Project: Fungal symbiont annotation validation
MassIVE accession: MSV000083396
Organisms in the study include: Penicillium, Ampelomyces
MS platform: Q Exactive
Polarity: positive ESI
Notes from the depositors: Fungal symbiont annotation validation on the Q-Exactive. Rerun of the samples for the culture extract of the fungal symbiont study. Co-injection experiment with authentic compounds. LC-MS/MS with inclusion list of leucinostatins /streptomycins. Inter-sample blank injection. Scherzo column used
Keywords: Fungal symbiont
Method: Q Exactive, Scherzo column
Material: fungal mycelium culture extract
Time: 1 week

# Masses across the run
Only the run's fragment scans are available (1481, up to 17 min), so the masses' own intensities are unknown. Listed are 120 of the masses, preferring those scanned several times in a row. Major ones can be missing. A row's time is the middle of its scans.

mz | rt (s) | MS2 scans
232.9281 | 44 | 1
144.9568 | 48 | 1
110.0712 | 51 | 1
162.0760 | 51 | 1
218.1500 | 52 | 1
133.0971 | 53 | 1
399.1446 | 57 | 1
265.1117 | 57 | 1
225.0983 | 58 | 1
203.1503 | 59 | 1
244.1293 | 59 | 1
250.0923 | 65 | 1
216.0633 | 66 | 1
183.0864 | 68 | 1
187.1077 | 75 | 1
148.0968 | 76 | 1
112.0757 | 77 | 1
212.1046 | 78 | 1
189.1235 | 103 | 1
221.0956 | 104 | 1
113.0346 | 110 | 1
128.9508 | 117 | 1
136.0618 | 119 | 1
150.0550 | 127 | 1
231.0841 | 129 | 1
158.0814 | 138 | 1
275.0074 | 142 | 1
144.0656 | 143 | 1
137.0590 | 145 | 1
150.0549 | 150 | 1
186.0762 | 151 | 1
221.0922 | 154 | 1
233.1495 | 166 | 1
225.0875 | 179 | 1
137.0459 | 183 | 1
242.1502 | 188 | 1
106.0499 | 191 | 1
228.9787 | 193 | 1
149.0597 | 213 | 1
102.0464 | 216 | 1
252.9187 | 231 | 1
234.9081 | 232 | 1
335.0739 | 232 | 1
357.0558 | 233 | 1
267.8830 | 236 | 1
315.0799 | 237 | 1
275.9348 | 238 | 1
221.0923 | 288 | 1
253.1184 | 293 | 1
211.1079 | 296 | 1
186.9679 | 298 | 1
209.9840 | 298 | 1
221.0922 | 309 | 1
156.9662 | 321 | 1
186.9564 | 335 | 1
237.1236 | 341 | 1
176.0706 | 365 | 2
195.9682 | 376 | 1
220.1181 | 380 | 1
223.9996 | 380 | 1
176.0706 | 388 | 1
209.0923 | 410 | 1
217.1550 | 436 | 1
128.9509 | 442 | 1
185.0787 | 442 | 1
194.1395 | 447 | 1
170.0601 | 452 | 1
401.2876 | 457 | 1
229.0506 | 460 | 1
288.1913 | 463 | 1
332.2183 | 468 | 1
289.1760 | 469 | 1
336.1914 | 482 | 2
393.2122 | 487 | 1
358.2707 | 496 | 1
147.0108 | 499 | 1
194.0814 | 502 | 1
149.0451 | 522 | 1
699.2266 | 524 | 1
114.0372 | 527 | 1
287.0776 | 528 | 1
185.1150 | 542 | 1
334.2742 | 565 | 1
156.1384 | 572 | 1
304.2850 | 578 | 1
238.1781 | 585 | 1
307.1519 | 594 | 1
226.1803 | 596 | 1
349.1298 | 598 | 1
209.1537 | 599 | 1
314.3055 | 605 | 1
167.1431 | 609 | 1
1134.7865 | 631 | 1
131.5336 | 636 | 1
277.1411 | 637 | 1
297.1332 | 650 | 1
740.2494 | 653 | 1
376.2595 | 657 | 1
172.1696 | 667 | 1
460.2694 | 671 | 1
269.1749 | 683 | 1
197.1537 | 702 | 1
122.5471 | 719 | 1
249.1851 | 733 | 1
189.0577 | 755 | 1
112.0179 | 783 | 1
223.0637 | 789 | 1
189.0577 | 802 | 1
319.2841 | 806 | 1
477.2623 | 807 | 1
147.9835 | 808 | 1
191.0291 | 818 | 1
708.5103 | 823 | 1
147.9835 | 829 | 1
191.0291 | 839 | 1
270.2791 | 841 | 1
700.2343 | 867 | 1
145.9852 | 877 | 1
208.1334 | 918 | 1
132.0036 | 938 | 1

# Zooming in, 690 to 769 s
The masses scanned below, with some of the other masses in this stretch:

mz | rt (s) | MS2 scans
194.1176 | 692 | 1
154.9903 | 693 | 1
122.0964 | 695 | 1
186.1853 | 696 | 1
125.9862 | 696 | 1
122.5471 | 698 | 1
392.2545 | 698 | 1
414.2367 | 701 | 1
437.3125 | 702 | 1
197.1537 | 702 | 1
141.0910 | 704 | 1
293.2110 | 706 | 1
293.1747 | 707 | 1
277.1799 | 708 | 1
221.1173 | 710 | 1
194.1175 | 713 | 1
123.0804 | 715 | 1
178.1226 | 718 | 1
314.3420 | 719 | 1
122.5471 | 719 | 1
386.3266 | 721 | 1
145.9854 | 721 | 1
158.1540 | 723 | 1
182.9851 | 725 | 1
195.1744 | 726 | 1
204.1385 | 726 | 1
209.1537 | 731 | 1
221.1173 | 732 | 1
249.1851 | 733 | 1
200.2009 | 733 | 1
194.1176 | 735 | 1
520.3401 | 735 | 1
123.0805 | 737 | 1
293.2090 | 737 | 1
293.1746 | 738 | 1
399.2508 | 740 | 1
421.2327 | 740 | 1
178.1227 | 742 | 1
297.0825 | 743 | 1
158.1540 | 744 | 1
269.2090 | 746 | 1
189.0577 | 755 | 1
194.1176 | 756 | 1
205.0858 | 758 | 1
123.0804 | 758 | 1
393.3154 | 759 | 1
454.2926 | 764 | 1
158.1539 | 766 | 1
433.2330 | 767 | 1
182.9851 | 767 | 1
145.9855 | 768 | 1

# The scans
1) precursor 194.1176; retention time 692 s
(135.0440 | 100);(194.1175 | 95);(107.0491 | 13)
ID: Ion formula C11H16NO2+; adduct and structure open.
Fragment ions:
194.1175: C11H16NO2+ precursor
135.0440: C8H7O2+ loss of C3H9N
107.0491: C7H7O+ loss of C4H9NO

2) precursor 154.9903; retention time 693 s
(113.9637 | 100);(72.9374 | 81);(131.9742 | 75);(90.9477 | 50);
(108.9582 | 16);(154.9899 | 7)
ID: Likely inorganic or metal-containing ion.

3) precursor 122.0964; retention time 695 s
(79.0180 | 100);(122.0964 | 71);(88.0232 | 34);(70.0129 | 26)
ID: Best ion formula, uncertain: C8H12N+. This scan alone may not settle the call. Some main peaks are unassigned, so the spectrum may be mixed.

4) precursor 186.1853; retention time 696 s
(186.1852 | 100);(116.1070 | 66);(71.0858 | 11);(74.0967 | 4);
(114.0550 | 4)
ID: Likely formula C11H23NO ([M+H]+, ion C11H24NO+).
Fragment ions:
186.1852: C11H24NO+ precursor
116.1070: C6H14NO+ loss of C5H10
74.0967: C4H12N+
71.0858: C5H11+
Structure candidates for C11H23NO [M+H]+, most likely first:
CCC(C)CNC(=O)C(C)C(C)C (in silico) 0.12
N-[(2S)-2-methylbutyl]hexanamide, CCCCCC(=O)NCC(C)CC 0.08
3-methyl-N-(2-methylbutyl)pentanamide, CCC(C)CNC(=O)CC(C)CC 0.08
N-pentylhexanamide, CCCCCNC(=O)CCCCC 0.07
not listed 0.65

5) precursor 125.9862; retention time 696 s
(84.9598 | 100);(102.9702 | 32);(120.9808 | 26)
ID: Likely calcium adduct ion: CaC3H4NO2+.

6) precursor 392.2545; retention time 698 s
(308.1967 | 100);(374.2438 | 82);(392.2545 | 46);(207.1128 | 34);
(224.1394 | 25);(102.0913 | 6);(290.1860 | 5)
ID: Ion formula C21H34N3O4+; adduct and structure open. Likely class: Benzene and substituted derivatives.
Fragment ions:
392.2545: C21H34N3O4+ precursor
374.2438: C21H32N3O3+ loss of H2O
308.1967: C16H26N3O3+ loss of C5H8O
290.1860: C16H24N3O2+
224.1394: C11H18N3O2+
207.1128: C11H15N2O2+
102.0913: C5H12NO+

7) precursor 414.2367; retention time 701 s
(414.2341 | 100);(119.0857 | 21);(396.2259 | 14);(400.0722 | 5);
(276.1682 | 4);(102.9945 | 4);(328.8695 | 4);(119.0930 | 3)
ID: Likely formula C21H33N3O4 ([M+Na]+, ion C21H33N3NaO4+). Likely class: Benzene and substituted derivatives. This ion alone may not settle the call.
Fragment ions:
414.2341: C21H33N3NaO4+ precursor
396.2259: C21H31N3NaO3+ loss of H2O
276.1682: C13H23N3NaO2+
119.0857: C9H11+

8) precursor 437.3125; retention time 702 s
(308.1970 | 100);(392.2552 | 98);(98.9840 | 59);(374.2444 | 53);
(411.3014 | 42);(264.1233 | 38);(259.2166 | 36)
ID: Best ion formula, uncertain: C23H41N4O4+.
Fragment ions:
392.2552: C21H34N3O4+ loss of C2H7N
374.2444: C21H32N3O3+
308.1970: C16H26N3O3+
264.1233: C14H18NO4+
259.2166: C17H27N2+

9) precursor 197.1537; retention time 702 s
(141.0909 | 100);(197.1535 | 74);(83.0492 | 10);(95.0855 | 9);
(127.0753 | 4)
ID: Ion formula C12H21O2+; adduct and structure open.
Fragment ions:
197.1535: C12H21O2+ precursor
141.0909: C8H13O2+ loss of C4H8
127.0753: C7H11O2+ loss of C5H10
95.0855: C7H11+
83.0492: C5H7O+

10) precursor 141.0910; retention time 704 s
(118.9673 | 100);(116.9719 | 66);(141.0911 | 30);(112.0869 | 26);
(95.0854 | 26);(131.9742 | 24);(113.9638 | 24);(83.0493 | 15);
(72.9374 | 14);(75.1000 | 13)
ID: Likely formula C8H12O2 ([M+H]+, ion C8H13O2+). Some main peaks are unassigned, so the spectrum may be mixed.

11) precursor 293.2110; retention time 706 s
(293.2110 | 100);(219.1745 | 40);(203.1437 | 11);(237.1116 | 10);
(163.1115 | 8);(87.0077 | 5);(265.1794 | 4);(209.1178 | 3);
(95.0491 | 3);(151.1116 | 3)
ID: Likely formula C18H28O3 ([M+H]+, ion C18H29O3+).
Fragment ions:
293.2110: C18H29O3+ precursor
265.1794: C16H25O3+ loss of C2H4
219.1745: C15H23O+ loss of C3H6O2
209.1178: C12H17O3+ loss of C6H12
203.1437: C14H19O+ loss of C4H10O2
163.1115: C11H15O+
151.1116: C10H15O+
95.0491: C6H7O+
87.0077: C3H3O3+

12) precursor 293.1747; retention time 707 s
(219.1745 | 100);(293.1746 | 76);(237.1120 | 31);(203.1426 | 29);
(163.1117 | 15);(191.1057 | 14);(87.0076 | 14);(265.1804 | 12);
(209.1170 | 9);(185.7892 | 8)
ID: Likely formula C17H24O4 ([M+H]+, ion C17H25O4+).
Fragment ions:
293.1746: C17H25O4+ precursor
265.1804: C16H25O3+ loss of CO
237.1120: C13H17O4+ loss of C4H8
219.1745: C15H23O+ loss of C2H2O3
209.1170: C12H17O3+ loss of C5H8O
203.1426: C14H19O+ loss of C3H6O3
191.1057: C12H15O2+
163.1117: C11H15O+
87.0076: C3H3O3+
Structure candidates for C17H24O4 [M+H]+, most likely first:
3-(3,5-ditert-butyl-4-hydroxyphenyl)-2-oxopropanoic acid, CC(C)(C)c1cc(CC(=O)C(=O)O)cc(C(C)(C)C)c1O 0.48
not listed 0.52

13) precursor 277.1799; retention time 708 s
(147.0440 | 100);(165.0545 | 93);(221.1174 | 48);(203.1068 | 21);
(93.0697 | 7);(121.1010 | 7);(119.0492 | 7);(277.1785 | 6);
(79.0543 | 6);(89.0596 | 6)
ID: Ion formula C17H25O3+; adduct and structure open.
Fragment ions:
277.1785: C17H25O3+ precursor
221.1174: C13H17O3+ loss of C4H8
203.1068: C13H15O2+ loss of C4H10O
165.0545: C9H9O3+
147.0440: C9H7O2+
121.1010: C9H13+
119.0492: C8H7O+
93.0697: C7H9+
79.0543: C6H7+

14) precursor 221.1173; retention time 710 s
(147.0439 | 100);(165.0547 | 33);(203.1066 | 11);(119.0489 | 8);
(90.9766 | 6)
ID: Ion formula C13H17O3+; adduct and structure open.
Fragment ions:
203.1066: C13H15O2+ loss of H2O
165.0547: C9H9O3+ loss of C4H8
147.0439: C9H7O2+ loss of C4H10O
119.0489: C8H7O+

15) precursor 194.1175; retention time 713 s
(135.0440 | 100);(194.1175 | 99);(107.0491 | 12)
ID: Ion formula C11H16NO2+; adduct and structure open.
Fragment ions:
194.1175: C11H16NO2+ precursor
135.0440: C8H7O2+ loss of C3H9N
107.0491: C7H7O+ loss of C4H9NO

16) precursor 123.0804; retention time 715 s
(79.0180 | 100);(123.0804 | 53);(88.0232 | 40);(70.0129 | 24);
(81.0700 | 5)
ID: Likely formula C8H10O ([M+H]+, ion C8H11O+).
Fragment ions:
123.0804: C8H11O+ precursor
81.0700: C6H9+ loss of C2H2O
79.0180: C5H3O+ loss of C3H8

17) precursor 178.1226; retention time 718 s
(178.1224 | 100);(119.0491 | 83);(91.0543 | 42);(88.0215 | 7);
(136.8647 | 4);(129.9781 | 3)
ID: Ion formula C11H16NO+; adduct and structure open.
Fragment ions:
178.1224: C11H16NO+ precursor
119.0491: C8H7O+ loss of C3H9N
91.0543: C7H7+ loss of C4H9NO
Structure candidates for C11H16NO [M]+, most likely first:
trimethyl(phenacyl)azanium, C[N+](C)(C)CC(=O)c1ccccc1 0.15
(2-formylphenyl)methyl-trimethylazanium, C[N+](C)(C)Cc1ccccc1C=O 0.05
not listed 0.80

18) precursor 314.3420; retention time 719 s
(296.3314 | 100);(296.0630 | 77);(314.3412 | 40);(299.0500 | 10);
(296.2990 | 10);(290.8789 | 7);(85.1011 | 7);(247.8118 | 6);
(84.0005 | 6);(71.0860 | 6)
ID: Best ion formula, uncertain: C20H44NO+.
Fragment ions:
314.3412: C20H44NO+ precursor
296.3314: C20H42N+ loss of H2O
85.1011: C6H13+
71.0860: C5H11+

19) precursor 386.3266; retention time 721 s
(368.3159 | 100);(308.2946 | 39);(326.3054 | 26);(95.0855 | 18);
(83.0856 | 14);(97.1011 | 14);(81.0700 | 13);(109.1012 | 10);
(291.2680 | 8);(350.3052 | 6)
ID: Ion formula C22H44NO4+; adduct and structure open.
Fragment ions:
368.3159: C22H42NO3+ loss of H2O
350.3052: C22H40NO2+ loss of 2 H2O
326.3054: C20H40NO2+ loss of C2H4O2
308.2946: C20H38NO+ loss of C2H6O3
291.2680: C20H35O+
109.1012: C8H13+
97.1011: C7H13+
95.0855: C7H11+
83.0856: C6H11+
81.0700: C6H9+

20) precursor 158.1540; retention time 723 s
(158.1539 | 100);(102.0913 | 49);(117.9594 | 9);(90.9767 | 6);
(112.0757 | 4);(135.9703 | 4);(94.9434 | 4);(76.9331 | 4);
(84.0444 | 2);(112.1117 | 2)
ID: Likely formula C9H19NO ([M+H]+, ion C9H20NO+).
Fragment ions:
158.1539: C9H20NO+ precursor
112.1117: C7H14N+ loss of C2H6O
102.0913: C5H12NO+ loss of C4H8

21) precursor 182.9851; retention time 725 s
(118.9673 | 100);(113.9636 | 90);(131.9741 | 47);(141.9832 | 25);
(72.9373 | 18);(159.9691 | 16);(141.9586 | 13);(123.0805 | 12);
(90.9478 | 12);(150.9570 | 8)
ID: Likely inorganic or metal-containing ion.

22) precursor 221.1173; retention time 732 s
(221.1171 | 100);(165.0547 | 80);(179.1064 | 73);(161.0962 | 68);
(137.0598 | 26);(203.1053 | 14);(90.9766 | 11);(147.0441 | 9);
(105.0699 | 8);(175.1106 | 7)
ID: Ion formula C13H17O3+; adduct and structure open.
Fragment ions:
221.1171: C13H17O3+ precursor
179.1064: C11H15O2+ loss of C2H2O
165.0547: C9H9O3+ loss of C4H8
161.0962: C11H13O+ loss of C2H4O2
147.0441: C9H7O2+ loss of C4H10O
137.0598: C8H9O2+ loss of C5H8O
105.0699: C8H9+

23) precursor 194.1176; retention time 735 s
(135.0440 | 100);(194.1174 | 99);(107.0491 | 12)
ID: Ion formula C11H16NO2+; adduct and structure open.
Fragment ions:
194.1174: C11H16NO2+ precursor
135.0440: C8H7O2+ loss of C3H9N
107.0491: C7H7O+ loss of C4H9NO

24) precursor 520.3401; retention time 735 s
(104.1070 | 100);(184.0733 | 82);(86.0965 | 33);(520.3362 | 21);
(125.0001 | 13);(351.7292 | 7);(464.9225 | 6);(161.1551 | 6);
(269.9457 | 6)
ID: Lipid: LPC 18:2 (C26H50NO7P, [M+H]+).
Fragment ions:
520.3362: C26H51NO7P+ precursor
184.0733: C5H15NO4P+
125.0001: C2H6O4P+
104.1070: C5H14NO+
86.0965: C5H12N+

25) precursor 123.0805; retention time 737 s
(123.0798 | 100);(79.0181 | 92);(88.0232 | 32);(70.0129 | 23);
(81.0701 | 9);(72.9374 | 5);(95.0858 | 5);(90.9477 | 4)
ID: Likely formula C8H10O ([M+H]+, ion C8H11O+). Likely class: Benzene and substituted derivatives.
Fragment ions:
123.0798: C8H11O+ precursor
95.0858: C7H11+ loss of CO
81.0701: C6H9+ loss of C2H2O
79.0181: C5H3O+ loss of C3H8
Structure candidates for C8H10O [M+H]+, most likely first:
4-Methylbenzyl alcohol, Cc1ccc(CO)cc1 0.04
Benzyl methyl ether, COCc1ccccc1 0.04
1-Phenylethanol, CC(O)c1ccccc1 0.04
2-Methylbenzyl alcohol, Cc1ccccc1CO 0.04
2-Phenylethanol, OCCc1ccccc1 0.04
not listed 0.80

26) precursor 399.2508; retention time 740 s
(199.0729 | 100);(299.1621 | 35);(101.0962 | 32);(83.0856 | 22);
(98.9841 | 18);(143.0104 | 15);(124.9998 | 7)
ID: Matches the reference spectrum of Tri(butoxyethyl)phosphate. Formula C18H39O7P, ion [M+H]+, structure CCCCOCCOP(=O)(OCCOCCCC)OCCOCCCC. Compound class: Organic acids and derivatives > Organic phosphoric acids and derivatives.
Fragment ions:
299.1621: C12H28O6P+
199.0729: C6H16O5P+
143.0104: C2H8O5P+
124.9998: C2H6O4P+
101.0962: C6H13O+
98.9841: H4O4P+
83.0856: C6H11+

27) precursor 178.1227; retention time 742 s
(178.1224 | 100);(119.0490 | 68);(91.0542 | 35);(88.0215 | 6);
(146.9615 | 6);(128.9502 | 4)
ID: Ion formula C11H16NO+; adduct and structure open.
Fragment ions:
178.1224: C11H16NO+ precursor
119.0490: C8H7O+ loss of C3H9N
91.0542: C7H7+ loss of C4H9NO

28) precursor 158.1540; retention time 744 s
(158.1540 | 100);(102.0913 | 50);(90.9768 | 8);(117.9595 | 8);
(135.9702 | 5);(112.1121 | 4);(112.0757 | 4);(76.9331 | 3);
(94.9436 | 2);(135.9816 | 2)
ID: Likely formula C9H19NO ([M+H]+, ion C9H20NO+).
Fragment ions:
158.1540: C9H20NO+ precursor
112.1121: C7H14N+ loss of C2H6O
102.0913: C5H12NO+ loss of C4H8

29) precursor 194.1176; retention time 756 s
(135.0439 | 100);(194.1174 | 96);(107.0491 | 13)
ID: Ion formula C11H16NO2+; adduct and structure open.
Fragment ions:
194.1174: C11H16NO2+ precursor
135.0439: C8H7O2+ loss of C3H9N
107.0491: C7H7O+ loss of C4H9NO

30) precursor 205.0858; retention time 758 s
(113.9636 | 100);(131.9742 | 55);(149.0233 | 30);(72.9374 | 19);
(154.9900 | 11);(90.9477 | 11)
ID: Best ion formula, uncertain: C12H13O3+. The call may need more than this one scan. Some main peaks are unassigned, so the spectrum may be mixed.

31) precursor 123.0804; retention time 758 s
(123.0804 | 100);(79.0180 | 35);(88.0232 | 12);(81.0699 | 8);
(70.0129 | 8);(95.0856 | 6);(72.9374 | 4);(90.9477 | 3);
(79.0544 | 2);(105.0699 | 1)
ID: Likely formula C8H10O ([M+H]+, ion C8H11O+).
Fragment ions:
123.0804: C8H11O+ precursor
105.0699: C8H9+ loss of H2O
95.0856: C7H11+ loss of CO
81.0699: C6H9+ loss of C2H2O
79.0544: C6H7+ loss of C2H4O
79.0180: C5H3O+ loss of C3H8

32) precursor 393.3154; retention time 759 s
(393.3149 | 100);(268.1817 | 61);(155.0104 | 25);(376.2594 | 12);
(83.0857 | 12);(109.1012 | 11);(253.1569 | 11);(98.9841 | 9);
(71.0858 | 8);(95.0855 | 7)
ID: Best ion formula, uncertain: C28H41O+. The call may need more than this one scan.
Fragment ions:
393.3149: C28H41O+ precursor
268.1817: C19H24O+•
109.1012: C8H13+
95.0855: C7H11+
83.0857: C6H11+
71.0858: C5H11+
Structure candidates for C28H40O [M+H]+, most likely first:
Ergosta-4,6,8(14),22-tetraen-3-one, CC(C)C(C)C=CC(C)C1CCC2=C3C=CC4=CC(=O)CCC4(C)C3CCC21C 0.22
not listed 0.78

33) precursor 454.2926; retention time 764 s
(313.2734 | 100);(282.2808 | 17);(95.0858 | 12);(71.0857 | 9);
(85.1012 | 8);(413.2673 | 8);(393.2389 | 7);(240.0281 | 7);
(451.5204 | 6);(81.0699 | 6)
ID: LPE 16:0, C21H44NO7P, [M+H]+; lysophosphatidylethanolamine by its class-specific fragments. The spectrum gives chain length, not branching or attachment site.
Fragment ions:
413.2673: C19H42O7P+ loss of C2H3N
313.2734: C19H37O3+
95.0858: C7H11+
85.1012: C6H13+
81.0699: C6H9+
71.0857: C5H11+

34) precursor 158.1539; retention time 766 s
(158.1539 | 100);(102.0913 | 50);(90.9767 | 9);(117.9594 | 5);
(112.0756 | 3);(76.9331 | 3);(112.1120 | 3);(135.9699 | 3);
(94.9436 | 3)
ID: Likely formula C9H19NO ([M+H]+, ion C9H20NO+).
Fragment ions:
158.1539: C9H20NO+ precursor
112.1120: C7H14N+ loss of C2H6O
102.0913: C5H12NO+ loss of C4H8

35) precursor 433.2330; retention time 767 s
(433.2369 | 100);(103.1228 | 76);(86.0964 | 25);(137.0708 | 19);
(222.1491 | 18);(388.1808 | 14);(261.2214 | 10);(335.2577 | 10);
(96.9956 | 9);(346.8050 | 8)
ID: Fragments with one fitting formula: 137.0708 C7H9N2O+, 103.1228 C5H15N2+, 86.0964 C5H12N+. Often a marker: 86.0964 (leucine or isoleucine immonium); isomers are possible. Formula candidates: C23H33N2O6+ 0.15. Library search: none.

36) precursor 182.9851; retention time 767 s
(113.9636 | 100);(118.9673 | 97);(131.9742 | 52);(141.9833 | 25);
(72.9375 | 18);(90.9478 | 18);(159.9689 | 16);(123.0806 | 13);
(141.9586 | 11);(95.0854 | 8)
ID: Likely inorganic or metal-containing ion.

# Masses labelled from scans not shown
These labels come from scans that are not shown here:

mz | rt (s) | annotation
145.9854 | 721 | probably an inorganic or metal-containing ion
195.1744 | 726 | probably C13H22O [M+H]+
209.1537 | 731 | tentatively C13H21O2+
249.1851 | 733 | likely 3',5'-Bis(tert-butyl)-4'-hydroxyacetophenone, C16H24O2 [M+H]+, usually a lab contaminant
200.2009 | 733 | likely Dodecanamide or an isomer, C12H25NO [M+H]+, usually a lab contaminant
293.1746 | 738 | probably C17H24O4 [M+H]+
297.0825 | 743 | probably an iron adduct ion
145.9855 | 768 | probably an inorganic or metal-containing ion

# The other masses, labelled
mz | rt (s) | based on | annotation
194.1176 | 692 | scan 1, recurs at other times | C11H16NO2+ (perhaps background, or a peak's tail)
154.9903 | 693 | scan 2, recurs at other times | probably an inorganic or metal-containing ion (perhaps background, or a peak's tail)
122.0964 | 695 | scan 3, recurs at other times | tentatively C8H12N+ (the spectrum may be mixed) (perhaps background, or a peak's tail)
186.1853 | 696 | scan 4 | probably C11H23NO [M+H]+
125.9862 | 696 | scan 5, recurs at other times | probably a calcium adduct ion (perhaps background, or a peak's tail)
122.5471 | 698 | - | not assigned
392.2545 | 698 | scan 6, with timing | probably [M+H]+ of the molecule that gives 414.2367 (C21H33N3O4)
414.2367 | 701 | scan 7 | probably C21H33N3O4 [M+Na]+
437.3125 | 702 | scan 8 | tentatively C23H41N4O4+
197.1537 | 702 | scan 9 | C12H21O2+
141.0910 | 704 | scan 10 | probably C8H12O2 [M+H]+ (the spectrum may be mixed)
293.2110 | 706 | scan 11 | probably C18H28O3 [M+H]+
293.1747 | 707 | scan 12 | probably C17H24O4 [M+H]+
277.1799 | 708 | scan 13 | C17H25O3+
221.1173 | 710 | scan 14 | C13H17O3+
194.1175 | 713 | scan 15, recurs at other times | C11H16NO2+ (perhaps background, or a peak's tail)
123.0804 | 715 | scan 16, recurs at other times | probably C8H10O [M+H]+ (perhaps background, or a peak's tail)
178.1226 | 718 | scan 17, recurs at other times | C11H16NO+ (perhaps background, or a peak's tail)
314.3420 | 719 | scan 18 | tentatively C20H44NO+
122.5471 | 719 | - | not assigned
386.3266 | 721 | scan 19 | C22H44NO4+
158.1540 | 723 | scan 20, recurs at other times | probably C9H19NO [M+H]+ (perhaps background, or a peak's tail)
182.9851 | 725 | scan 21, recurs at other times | probably an inorganic or metal-containing ion (perhaps background, or a peak's tail)
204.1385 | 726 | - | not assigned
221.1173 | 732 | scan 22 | C13H17O3+
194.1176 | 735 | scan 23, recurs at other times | C11H16NO2+ (perhaps background, or a peak's tail)
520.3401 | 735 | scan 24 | LPC 18:2, C26H50NO7P [M+H]+
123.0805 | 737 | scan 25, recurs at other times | probably C8H10O [M+H]+ (perhaps background, or a peak's tail)
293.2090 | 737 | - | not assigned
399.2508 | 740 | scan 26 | putatively Tri(butoxyethyl)phosphate, C18H39O7P [M+H]+, usually a lab contaminant
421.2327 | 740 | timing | probably [M+Na]+ of the molecule that gives 399.2508 (putatively Tri(butoxyethyl)phosphate), usually a lab contaminant
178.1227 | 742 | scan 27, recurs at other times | C11H16NO+ (perhaps background, or a peak's tail)
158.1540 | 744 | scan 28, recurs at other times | probably C9H19NO [M+H]+ (perhaps background, or a peak's tail)
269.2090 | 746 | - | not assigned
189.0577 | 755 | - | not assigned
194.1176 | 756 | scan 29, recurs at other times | C11H16NO2+ (perhaps background, or a peak's tail)
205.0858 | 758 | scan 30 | tentatively C12H13O3+ (the spectrum may be mixed)
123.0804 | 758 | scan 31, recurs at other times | probably C8H10O [M+H]+ (perhaps background, or a peak's tail)
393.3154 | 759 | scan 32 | tentatively C28H41O+
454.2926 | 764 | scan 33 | LPE 16:0, C21H44NO7P [M+H]+
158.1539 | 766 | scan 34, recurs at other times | probably C9H19NO [M+H]+ (perhaps background, or a peak's tail)
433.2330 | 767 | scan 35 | not assigned
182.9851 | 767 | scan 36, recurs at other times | probably an inorganic or metal-containing ion (perhaps background, or a peak's tail)

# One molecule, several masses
- At 701 s, 2 masses probably come from one molecule, C21H33N3O4: 414.2367 [M+Na]+ and 392.2545 [M+H]+.
- At 740 s, 2 masses probably come from one molecule, putatively Tri(butoxyethyl)phosphate (C18H39O7P), usually a lab contaminant: 399.2508 [M+H]+ and 421.2327 [M+Na]+.